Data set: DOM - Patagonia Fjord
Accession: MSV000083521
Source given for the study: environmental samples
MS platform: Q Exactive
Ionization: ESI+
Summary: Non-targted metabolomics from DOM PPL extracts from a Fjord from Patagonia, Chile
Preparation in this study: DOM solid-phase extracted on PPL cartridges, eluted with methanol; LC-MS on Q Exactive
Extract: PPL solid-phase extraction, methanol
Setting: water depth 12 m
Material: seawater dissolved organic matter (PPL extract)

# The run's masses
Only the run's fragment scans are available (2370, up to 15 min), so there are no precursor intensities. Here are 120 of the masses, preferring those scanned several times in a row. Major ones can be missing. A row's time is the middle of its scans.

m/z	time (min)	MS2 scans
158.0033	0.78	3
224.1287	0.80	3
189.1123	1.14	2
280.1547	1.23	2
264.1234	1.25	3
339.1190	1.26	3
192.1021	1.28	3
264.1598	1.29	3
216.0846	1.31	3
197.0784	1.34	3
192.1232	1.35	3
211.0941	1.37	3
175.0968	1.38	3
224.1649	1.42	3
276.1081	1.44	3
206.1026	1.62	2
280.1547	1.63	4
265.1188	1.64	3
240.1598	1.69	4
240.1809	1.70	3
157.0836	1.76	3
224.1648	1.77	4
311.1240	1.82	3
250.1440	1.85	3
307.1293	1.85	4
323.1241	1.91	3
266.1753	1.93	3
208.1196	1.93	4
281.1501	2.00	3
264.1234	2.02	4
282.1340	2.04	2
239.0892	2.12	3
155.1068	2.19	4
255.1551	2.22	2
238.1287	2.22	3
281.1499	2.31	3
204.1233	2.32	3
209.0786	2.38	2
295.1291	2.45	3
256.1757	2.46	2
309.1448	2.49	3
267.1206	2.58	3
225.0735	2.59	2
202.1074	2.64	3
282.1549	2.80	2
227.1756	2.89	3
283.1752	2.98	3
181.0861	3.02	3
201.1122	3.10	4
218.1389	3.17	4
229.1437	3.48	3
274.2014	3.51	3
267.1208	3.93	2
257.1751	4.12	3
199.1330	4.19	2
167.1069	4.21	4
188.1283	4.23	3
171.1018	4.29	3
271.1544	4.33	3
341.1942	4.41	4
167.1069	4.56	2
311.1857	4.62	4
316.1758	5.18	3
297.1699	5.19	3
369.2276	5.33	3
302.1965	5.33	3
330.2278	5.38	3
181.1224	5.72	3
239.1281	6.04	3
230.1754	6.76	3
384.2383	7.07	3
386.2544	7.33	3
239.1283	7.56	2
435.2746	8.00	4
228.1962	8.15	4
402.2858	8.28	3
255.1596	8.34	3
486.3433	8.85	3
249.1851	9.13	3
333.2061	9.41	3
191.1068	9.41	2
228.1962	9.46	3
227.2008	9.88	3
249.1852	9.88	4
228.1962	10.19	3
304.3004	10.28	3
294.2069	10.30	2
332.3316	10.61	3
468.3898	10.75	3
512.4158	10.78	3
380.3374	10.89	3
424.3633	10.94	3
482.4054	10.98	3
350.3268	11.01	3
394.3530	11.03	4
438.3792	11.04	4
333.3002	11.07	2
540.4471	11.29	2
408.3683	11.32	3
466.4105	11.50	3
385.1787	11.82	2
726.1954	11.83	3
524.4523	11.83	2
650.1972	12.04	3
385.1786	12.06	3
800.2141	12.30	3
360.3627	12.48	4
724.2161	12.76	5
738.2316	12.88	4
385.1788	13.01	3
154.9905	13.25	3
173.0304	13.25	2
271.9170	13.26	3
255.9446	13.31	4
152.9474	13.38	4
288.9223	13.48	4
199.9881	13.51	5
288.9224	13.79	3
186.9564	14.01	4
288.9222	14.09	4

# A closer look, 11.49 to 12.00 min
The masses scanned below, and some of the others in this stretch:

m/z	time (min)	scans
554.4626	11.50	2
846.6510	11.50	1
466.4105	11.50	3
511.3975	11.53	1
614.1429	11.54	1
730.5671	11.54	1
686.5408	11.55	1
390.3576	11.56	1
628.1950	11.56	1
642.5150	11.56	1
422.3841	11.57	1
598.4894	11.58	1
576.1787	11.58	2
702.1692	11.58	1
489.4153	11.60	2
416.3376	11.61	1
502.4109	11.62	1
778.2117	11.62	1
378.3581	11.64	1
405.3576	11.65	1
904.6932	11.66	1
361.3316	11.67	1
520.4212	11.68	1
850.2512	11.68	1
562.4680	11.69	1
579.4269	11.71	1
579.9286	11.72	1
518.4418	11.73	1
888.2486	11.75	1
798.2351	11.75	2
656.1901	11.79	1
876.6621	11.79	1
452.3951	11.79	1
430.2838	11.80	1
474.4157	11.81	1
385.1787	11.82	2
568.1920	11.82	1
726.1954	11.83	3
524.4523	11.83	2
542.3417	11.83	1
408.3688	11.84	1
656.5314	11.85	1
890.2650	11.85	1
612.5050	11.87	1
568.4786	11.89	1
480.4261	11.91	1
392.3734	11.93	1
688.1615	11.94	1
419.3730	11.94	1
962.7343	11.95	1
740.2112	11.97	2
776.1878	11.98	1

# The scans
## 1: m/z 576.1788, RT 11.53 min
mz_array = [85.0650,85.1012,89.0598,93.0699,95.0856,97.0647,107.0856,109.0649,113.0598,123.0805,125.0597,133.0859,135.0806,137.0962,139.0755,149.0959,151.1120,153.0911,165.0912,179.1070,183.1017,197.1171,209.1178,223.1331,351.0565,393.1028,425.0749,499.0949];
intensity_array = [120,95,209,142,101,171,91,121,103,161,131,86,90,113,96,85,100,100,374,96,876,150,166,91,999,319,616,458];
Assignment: Fragments with one fitting formula: 165.0912 C10H13O2+, 153.0911 C9H13O2+, 151.1120 C10H15O+, 149.0959 C10H13O+, 139.0755 C8H11O2+, 137.0962 C9H13O+, 125.0597 C7H9O2+, 113.0598 C6H9O2+, 109.0649 C7H9O+, 107.0856 C8H11+, 97.0647 C6H9O+, 95.0856 C7H11+, 93.0699 C7H9+, 89.0598 C4H9O2+, 85.1012 C6H13+, 85.0650 C5H9O+. Possible markers: 89.0598 (polyethylene glycol unit). No confident formula. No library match.

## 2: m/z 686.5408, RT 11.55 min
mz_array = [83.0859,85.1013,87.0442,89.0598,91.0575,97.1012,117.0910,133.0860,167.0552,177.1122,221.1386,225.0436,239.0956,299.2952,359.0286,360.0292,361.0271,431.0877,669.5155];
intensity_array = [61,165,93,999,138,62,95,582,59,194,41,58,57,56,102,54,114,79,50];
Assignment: Tentatively CCCCCCCCCCCCCCCOCCOCCOCCOCCOCCOCCOCCOCCOCCOCCO or a related isomer (C35H72O11, [M+NH4]+).
Peak formulas, by exact mass: 83.0859: C6H11+; 85.1013: C6H13+; 87.0442: C4H7O2+; 89.0598: C4H9O2+; 97.1012: C7H13+; 117.0910: C6H13O2+; 167.0552: C5H11O6+; 177.1122: C8H17O4+; 221.1386: C10H21O5+; 299.2952: C19H39O2+; 669.5155: C35H73O11+

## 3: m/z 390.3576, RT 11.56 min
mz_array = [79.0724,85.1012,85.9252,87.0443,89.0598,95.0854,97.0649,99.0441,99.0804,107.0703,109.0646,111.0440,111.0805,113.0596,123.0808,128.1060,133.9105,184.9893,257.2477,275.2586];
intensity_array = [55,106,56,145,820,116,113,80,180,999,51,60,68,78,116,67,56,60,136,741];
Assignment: C22H48NO4+; most likely C22H44O4 as [M+NH4]+. No structure assigned.
Peak formulas, by exact mass: 85.1012: C6H13+; 87.0443: C4H7O2+; 95.0854: C7H11+; 97.0649: C6H9O+; 99.0441: C5H7O2+; 99.0804: C6H11O+; 107.0703: C4H11O3+; 109.0646: C7H9O+; 111.0440: C6H7O2+; 111.0805: C7H11O+; 113.0596: C6H9O2+; 257.2477: C16H33O2+; 275.2586: C16H35O3+

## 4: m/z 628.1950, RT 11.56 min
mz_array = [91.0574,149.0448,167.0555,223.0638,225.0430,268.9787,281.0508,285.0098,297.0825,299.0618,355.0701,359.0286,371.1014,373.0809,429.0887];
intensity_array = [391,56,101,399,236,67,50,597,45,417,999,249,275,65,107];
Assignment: Likely siloxane background ion.

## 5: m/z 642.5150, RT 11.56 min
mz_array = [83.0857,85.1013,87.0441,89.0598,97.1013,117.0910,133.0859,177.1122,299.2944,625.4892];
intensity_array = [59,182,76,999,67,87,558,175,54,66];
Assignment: Tentatively CCCCCCCCCCCCCCCOCCOCCOCCOCCOCCOCCOCCOCCOCCO or a related isomer (C33H68O10, [M+NH4]+). Likely class: Organooxygen compounds.
Peak formulas, by exact mass: 83.0857: C6H11+; 85.1013: C6H13+; 87.0441: C4H7O2+; 89.0598: C4H9O2+; 97.1013: C7H13+; 117.0910: C6H13O2+; 177.1122: C8H17O4+; 299.2944: C19H39O2+; 625.4892: C33H69O10+

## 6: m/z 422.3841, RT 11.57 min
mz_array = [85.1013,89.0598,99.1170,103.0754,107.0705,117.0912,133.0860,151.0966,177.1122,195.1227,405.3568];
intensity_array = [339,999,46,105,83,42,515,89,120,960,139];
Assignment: Tentatively 2-[2-[2-(2-pentadecoxyethoxy)ethoxy]ethoxy]ethanol, CCCCCCCCCCCCCCCOCCOCCOCCOCCO or a related isomer (C23H48O5, [M+NH4]+). Likely class: Organooxygen compounds.
Peak formulas, by exact mass: 85.1013: C6H13+; 99.1170: C7H15+; 103.0754: C5H11O2+; 107.0705: C4H11O3+; 117.0912: C6H13O2+; 151.0966: C6H15O4+; 195.1227: C8H19O5+; 405.3568: C23H49O5+

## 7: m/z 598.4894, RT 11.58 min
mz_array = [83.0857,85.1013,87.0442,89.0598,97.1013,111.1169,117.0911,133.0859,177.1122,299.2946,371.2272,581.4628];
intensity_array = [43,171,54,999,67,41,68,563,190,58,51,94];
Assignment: Tentatively CCCCCCCCCCCCCCCOCCOCCOCCOCCOCCOCCOCCOCCO or a related isomer (C31H64O9, [M+NH4]+).
Peak formulas, by exact mass: 83.0857: C6H11+; 85.1013: C6H13+; 87.0442: C4H7O2+; 97.1013: C7H13+; 111.1169: C8H15+; 117.0911: C6H13O2+; 299.2946: C19H39O2+; 371.2272: C16H35O9+; 581.4628: C31H65O9+

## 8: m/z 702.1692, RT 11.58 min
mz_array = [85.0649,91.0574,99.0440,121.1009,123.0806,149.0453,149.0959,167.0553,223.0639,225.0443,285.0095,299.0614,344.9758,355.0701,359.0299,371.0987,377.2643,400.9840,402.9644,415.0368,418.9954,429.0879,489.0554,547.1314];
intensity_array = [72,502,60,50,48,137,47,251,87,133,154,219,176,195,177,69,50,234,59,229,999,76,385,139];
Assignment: Fragments with one fitting formula: 99.0440 C5H7O2+, 85.0649 C5H9O+. No confident formula. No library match.

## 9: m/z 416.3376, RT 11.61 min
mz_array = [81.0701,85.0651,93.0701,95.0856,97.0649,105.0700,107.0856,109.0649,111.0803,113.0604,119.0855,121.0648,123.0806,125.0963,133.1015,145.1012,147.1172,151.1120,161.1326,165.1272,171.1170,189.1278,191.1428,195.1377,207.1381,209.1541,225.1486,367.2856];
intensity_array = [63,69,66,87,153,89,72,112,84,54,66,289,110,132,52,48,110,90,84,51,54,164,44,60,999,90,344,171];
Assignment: C23H46NO5+; most likely C23H42O5 as [M+NH4]+. No structure assigned.
Peak formulas, by exact mass: 81.0701: C6H9+; 85.0651: C5H9O+; 93.0701: C7H9+; 95.0856: C7H11+; 97.0649: C6H9O+; 105.0700: C8H9+; 107.0856: C8H11+; 109.0649: C7H9O+; 111.0803: C7H11O+; 113.0604: C6H9O2+; 119.0855: C9H11+; 121.0648: C8H9O+; 125.0963: C8H13O+; 145.1012: C11H13+; 147.1172: C11H15+; 151.1120: C10H15O+; 161.1326: C12H17+; 165.1272: C11H17O+; 171.1170: C13H15+; 189.1278: C13H17O+; 191.1428: C13H19O+; 195.1377: C12H19O2+; 207.1381: C13H19O2+; 209.1541: C13H21O2+; 225.1486: C13H21O3+

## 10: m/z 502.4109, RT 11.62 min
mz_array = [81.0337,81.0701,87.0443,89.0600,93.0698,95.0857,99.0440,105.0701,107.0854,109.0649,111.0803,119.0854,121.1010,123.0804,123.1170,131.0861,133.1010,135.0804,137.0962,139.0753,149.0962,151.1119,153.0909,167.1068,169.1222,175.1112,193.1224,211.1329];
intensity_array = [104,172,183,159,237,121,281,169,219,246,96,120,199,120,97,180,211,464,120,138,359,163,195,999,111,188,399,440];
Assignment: C28H56NO6+; most likely C28H52O6 as [M+NH4]+. No structure assigned. This scan alone may not settle the call.
Peak formulas, by exact mass: 81.0337: C5H5O+; 81.0701: C6H9+; 87.0443: C4H7O2+; 93.0698: C7H9+; 95.0857: C7H11+; 99.0440: C5H7O2+; 105.0701: C8H9+; 107.0854: C8H11+; 109.0649: C7H9O+; 111.0803: C7H11O+; 119.0854: C9H11+; 123.1170: C9H15+; 131.0861: C10H11+; 137.0962: C9H13O+; 139.0753: C8H11O2+; 149.0962: C10H13O+; 151.1119: C10H15O+; 153.0909: C9H13O2+; 167.1068: C10H15O2+; 169.1222: C10H17O2+; 175.1112: C12H15O+; 193.1224: C12H17O2+; 211.1329: C12H19O3+

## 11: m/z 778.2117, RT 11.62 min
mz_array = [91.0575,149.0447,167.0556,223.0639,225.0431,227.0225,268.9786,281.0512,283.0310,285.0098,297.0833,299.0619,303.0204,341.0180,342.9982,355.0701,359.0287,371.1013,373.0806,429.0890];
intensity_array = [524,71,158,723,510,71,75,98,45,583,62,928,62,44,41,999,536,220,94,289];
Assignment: Likely siloxane background ion.

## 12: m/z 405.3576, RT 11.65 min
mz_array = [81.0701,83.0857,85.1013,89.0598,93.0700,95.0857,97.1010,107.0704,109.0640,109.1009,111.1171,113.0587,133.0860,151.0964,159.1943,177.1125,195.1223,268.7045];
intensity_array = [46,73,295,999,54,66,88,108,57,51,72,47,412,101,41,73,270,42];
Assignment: Elutes with scan 6, and the two masses fit one molecule, C23H48O5, as [M+NH4]+ there and [M+H]+ here. Tentatively 2-[2-[2-(2-pentadecoxyethoxy)ethoxy]ethoxy]ethanol, CCCCCCCCCCCCCCCOCCOCCOCCOCCO or a related isomer (C23H48O5, [M+H]+).
Peak formulas, by exact mass: 81.0701: C6H9+; 83.0857: C6H11+; 85.1013: C6H13+; 93.0700: C7H9+; 95.0857: C7H11+; 97.1010: C7H13+; 107.0704: C4H11O3+; 109.0640: C7H9O+; 109.1009: C8H13+; 111.1171: C8H15+; 151.0964: C6H15O4+; 195.1223: C8H19O5+

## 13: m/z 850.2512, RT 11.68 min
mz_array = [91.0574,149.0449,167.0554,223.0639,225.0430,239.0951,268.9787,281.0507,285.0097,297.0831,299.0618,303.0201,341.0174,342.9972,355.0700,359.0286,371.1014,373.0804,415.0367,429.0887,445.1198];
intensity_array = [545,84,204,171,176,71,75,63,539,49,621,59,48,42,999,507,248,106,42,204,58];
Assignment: Likely siloxane background ion.

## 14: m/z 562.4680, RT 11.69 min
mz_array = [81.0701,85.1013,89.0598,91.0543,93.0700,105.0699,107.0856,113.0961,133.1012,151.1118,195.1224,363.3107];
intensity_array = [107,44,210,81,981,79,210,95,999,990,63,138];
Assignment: Ranked ion formulas (unconfirmed): C31H64NO7+, score 0.88. If right, neutral C31H60O7, [M+NH4]+. Under C31H64NO7+: assigned product ions: 363.3107 C20H43O5+, 195.1224 C8H19O5+, 151.1118 C10H15O+, 113.0961 C7H13O+, 107.0856 C8H11+, 105.0699 C8H9+, 93.0700 C7H9+, 91.0543 C7H7+, 85.1013 C6H13+, 81.0701 C6H9+. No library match.

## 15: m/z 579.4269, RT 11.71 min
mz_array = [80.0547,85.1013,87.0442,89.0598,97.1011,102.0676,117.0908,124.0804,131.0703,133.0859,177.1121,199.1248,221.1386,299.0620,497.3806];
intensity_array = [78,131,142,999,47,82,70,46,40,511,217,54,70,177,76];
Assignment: Ranked ion formulas (unconfirmed): C34H59O7+, score 0.54. If right, neutral C34H58O7, [M+H]+. Under C34H59O7+: peaks explained: 131.0703 C6H11O3+, 117.0908 C6H13O2+, 97.1011 C7H13+, 87.0442 C4H7O2+, 85.1013 C6H13+. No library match.

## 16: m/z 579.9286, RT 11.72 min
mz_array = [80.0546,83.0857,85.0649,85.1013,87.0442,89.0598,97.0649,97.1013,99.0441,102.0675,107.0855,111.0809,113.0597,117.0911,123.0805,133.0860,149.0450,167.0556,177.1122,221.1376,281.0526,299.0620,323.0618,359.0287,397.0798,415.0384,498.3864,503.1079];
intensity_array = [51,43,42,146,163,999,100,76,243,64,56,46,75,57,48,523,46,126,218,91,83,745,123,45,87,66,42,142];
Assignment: Fragments with one fitting formula: 117.0911 C6H13O2+, 113.0597 C6H9O2+, 107.0855 C8H11+, 99.0441 C5H7O2+, 97.1013 C7H13+, 97.0649 C6H9O+, 89.0598 C4H9O2+, 87.0442 C4H7O2+, 85.1013 C6H13+. Possible markers: 89.0598 (polyethylene glycol unit). No confident formula. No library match.

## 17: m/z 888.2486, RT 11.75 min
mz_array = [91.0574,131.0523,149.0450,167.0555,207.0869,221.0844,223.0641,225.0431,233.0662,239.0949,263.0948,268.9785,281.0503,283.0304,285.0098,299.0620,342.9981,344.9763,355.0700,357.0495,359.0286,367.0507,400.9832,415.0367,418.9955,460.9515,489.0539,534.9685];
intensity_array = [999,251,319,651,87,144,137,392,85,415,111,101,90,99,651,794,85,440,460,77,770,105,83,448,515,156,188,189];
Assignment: Likely siloxane background ion.

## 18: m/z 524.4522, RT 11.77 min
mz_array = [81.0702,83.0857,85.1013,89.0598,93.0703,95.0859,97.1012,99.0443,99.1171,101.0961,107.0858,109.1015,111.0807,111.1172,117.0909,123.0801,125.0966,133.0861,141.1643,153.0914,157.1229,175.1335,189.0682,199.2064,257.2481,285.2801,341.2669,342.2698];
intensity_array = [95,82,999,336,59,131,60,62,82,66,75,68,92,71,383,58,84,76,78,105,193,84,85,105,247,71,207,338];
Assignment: Tentatively CCCCCCCCCCCCOCC(C)OCC(C)OCC(C)OCC(C)OCCOCCO or a related isomer (C28H58O7, [M+NH4]+). Likely class: Organooxygen compounds. This scan alone may not settle the call.
Peak formulas, by exact mass: 81.0702: C6H9+; 83.0857: C6H11+; 85.1013: C6H13+; 93.0703: C7H9+; 95.0859: C7H11+; 97.1012: C7H13+; 99.0443: C5H7O2+; 99.1171: C7H15+; 101.0961: C6H13O+; 107.0858: C8H11+; 109.1015: C8H13+; 111.0807: C7H11O+; 111.1172: C8H15+; 117.0909: C6H13O2+; 125.0966: C8H13O+; 141.1643: C10H21+; 153.0914: C9H13O2+; 157.1229: C9H17O2+; 175.1335: C9H19O3+; 199.2064: C13H27O+; 257.2481: C16H33O2+
Candidates for C28H58O7 [M+NH4]+, with the chance of each: CCCCCCCCCCCCOCC(C)OCC(C)OCC(C)OCC(C)OCCOCCO: 0.39; none of these: 0.61

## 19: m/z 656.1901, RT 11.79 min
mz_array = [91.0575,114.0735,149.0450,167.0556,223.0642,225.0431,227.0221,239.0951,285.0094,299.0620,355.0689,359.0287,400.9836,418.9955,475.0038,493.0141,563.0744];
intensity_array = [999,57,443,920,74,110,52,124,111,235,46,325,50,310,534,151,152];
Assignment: Likely siloxane background ion.

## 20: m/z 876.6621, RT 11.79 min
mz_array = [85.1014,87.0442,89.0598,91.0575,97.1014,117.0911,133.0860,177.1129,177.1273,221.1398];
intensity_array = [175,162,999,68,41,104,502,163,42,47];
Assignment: Tentatively CCCCCCCCCCCCCCCCOCCOCCOCCOCCOCCOCCOCCOCCOCCOCCOCCOCCOCCOCCO or a related isomer (C44H90O15, [M+NH4]+). Likely class: Organooxygen compounds.
Peak formulas, by exact mass: 85.1014: C6H13+; 87.0442: C4H7O2+; 89.0598: C4H9O2+; 97.1014: C7H13+; 117.0911: C6H13O2+; 177.1129: C8H17O4+; 177.1273: C12H17O+
Candidates for C44H90O15 [M+NH4]+, with the chance of each: CCCCCCCCCCCCCCCCOCCOCCOCCOCCOCCOCCOCCOCCOCCOCCOCCOCCOCCOCCO: 0.43; none of these: 0.57

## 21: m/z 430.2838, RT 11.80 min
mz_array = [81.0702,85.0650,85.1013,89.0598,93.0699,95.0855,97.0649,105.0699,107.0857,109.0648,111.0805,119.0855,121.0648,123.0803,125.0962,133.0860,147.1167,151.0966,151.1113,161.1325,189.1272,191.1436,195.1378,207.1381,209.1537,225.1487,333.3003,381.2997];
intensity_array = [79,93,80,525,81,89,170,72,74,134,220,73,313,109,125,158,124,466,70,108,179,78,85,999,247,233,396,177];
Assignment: Tentatively 2-[2-(2-tridecoxyethoxy)ethoxy]ethyl hydrogen sulfate, CCCCCCCCCCCCCOCCOCCOCCOS(=O)(=O)O or a related isomer (C19H40O7S, [M+NH4]+). Likely class: Organic sulfuric acids and derivatives. This scan alone may not settle the call.
Peak formulas, by exact mass: 81.0702: C6H9+; 85.0650: C5H9O+; 85.1013: C6H13+; 89.0598: C4H9O2+; 93.0699: C7H9+; 95.0855: C7H11+; 97.0649: C6H9O+; 105.0699: C8H9+; 107.0857: C8H11+; 109.0648: C7H9O+; 111.0805: C7H11O+; 119.0855: C9H11+; 121.0648: C8H9O+; 125.0962: C8H13O+; 147.1167: C11H15+; 151.0966: C6H15O4+; 151.1113: C10H15O+; 161.1325: C12H17+; 189.1272: C13H17O+; 191.1436: C13H19O+; 195.1378: C12H19O2+; 207.1381: C13H19O2+; 209.1537: C13H21O2+; 225.1487: C13H21O3+; 333.3003: C19H41O4+

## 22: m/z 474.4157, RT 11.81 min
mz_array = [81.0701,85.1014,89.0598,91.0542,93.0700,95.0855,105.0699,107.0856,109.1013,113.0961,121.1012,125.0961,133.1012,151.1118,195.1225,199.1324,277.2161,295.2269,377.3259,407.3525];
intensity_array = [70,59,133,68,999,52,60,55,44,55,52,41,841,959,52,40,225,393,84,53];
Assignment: C27H56NO5+; most likely C27H52O5 as [M+NH4]+. No structure assigned. This scan alone may not settle the call.
Peak formulas, by exact mass: 81.0701: C6H9+; 85.1014: C6H13+; 91.0542: C7H7+; 93.0700: C7H9+; 95.0855: C7H11+; 105.0699: C8H9+; 107.0856: C8H11+; 109.1013: C8H13+; 113.0961: C7H13O+; 125.0961: C8H13O+; 151.1118: C10H15O+; 195.1225: C8H19O5+; 199.1324: C11H19O3+; 377.3259: C21H45O5+; 407.3525: C26H47O3+

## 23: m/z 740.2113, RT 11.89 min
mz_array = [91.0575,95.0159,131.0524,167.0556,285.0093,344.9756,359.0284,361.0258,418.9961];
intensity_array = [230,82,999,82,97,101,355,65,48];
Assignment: Likely siloxane background ion. This scan alone may not settle the call.

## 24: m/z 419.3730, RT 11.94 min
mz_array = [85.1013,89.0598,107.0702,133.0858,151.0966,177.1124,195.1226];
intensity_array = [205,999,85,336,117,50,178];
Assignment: Likely 2-[2-[2-(2-hexadecoxyethoxy)ethoxy]ethoxy]ethanol, CCCCCCCCCCCCCCCCOCCOCCOCCOCCO or a close isomer (C24H50O5, [M+H]+). Likely class: Organooxygen compounds.
Peak formulas, by exact mass: 85.1013: C6H13+; 107.0702: C4H11O3+; 151.0966: C6H15O4+; 195.1226: C8H19O5+

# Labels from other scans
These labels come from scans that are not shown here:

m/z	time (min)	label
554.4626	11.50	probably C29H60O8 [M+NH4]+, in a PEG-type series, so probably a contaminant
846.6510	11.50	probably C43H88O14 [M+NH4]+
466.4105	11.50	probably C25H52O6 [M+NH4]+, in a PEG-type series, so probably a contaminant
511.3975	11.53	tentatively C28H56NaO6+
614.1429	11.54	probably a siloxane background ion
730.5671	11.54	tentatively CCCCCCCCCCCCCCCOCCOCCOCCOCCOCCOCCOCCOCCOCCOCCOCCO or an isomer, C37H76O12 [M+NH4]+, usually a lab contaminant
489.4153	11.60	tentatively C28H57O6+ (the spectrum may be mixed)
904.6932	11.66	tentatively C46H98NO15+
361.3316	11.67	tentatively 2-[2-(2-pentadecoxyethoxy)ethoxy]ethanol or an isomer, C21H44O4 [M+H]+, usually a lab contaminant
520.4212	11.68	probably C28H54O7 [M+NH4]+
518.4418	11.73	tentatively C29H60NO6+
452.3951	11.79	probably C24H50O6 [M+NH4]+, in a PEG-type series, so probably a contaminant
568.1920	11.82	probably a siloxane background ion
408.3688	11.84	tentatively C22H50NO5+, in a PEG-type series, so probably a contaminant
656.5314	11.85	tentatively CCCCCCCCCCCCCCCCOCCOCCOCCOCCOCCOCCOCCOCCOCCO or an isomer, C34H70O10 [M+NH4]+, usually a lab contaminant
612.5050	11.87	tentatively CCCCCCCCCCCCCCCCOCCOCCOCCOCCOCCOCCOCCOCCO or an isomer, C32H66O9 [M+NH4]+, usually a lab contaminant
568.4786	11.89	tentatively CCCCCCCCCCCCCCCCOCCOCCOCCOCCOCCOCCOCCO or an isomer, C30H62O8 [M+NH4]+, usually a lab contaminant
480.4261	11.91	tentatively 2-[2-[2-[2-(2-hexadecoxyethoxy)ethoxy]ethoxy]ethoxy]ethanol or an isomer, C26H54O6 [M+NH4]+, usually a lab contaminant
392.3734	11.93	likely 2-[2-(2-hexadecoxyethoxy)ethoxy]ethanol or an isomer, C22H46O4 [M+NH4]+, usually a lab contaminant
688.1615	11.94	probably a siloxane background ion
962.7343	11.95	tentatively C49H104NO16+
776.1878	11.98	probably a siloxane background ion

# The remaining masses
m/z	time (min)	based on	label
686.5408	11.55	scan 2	tentatively CCCCCCCCCCCCCCCOCCOCCOCCOCCOCCOCCOCCOCCOCCOCCO or an isomer, C35H72O11 [M+NH4]+, usually a lab contaminant
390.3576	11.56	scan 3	probably C22H44O4 [M+NH4]+
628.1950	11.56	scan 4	probably a siloxane background ion
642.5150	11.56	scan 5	tentatively CCCCCCCCCCCCCCCOCCOCCOCCOCCOCCOCCOCCOCCOCCO or an isomer, C33H68O10 [M+NH4]+, usually a lab contaminant
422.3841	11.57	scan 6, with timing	probably [M+NH4]+ of the molecule that gives 405.3576 (C23H48O5), usually a lab contaminant
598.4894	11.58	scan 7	tentatively CCCCCCCCCCCCCCCOCCOCCOCCOCCOCCOCCOCCOCCO or an isomer, C31H64O9 [M+NH4]+, usually a lab contaminant
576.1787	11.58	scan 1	no label
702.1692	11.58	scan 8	no label
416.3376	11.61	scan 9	probably C23H42O5 [M+NH4]+
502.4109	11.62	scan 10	probably C28H52O6 [M+NH4]+
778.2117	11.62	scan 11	probably a siloxane background ion
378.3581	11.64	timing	probably [M+NH4]+ of the molecule that gives 361.3316 (tentatively 2-[2-(2-pentadecoxyethoxy)ethoxy]ethanol or an isomer), usually a lab contaminant
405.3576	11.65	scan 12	tentatively 2-[2-[2-(2-pentadecoxyethoxy)ethoxy]ethoxy]ethanol or an isomer, C23H48O5 [M+H]+, usually a lab contaminant
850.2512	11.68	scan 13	probably a siloxane background ion
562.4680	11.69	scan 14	no label
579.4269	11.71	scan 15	no label
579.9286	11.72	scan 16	no label
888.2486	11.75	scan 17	probably a siloxane background ion
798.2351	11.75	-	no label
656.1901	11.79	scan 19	probably a siloxane background ion
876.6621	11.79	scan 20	tentatively CCCCCCCCCCCCCCCCOCCOCCOCCOCCOCCOCCOCCOCCOCCOCCOCCOCCOCCOCCO or an isomer, C44H90O15 [M+NH4]+, usually a lab contaminant
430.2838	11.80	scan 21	tentatively 2-[2-(2-tridecoxyethoxy)ethoxy]ethyl hydrogen sulfate or an isomer, C19H40O7S [M+NH4]+, usually a lab contaminant
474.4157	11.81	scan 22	probably C27H52O5 [M+NH4]+
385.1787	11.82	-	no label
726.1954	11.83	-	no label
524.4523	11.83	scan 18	tentatively CCCCCCCCCCCCOCC(C)OCC(C)OCC(C)OCC(C)OCCOCCO or an isomer, C28H58O7 [M+NH4]+, usually a lab contaminant
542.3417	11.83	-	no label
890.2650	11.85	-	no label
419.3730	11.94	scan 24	likely 2-[2-[2-(2-hexadecoxyethoxy)ethoxy]ethoxy]ethanol or an isomer, C24H50O5 [M+H]+, usually a lab contaminant
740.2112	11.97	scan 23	probably a siloxane background ion

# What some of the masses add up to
- At 11.65 min, 2 masses probably come from one molecule, tentatively 2-[2-[2-(2-pentadecoxyethoxy)ethoxy]ethoxy]ethanol or an isomer (C23H48O5), usually a lab contaminant: 405.3576 [M+H]+ and 422.3841 [M+NH4]+.
- At 11.67 min, 2 masses probably come from one molecule, tentatively 2-[2-(2-pentadecoxyethoxy)ethoxy]ethanol or an isomer (C21H44O4), usually a lab contaminant: 361.3316 [M+H]+ and 378.3581 [M+NH4]+.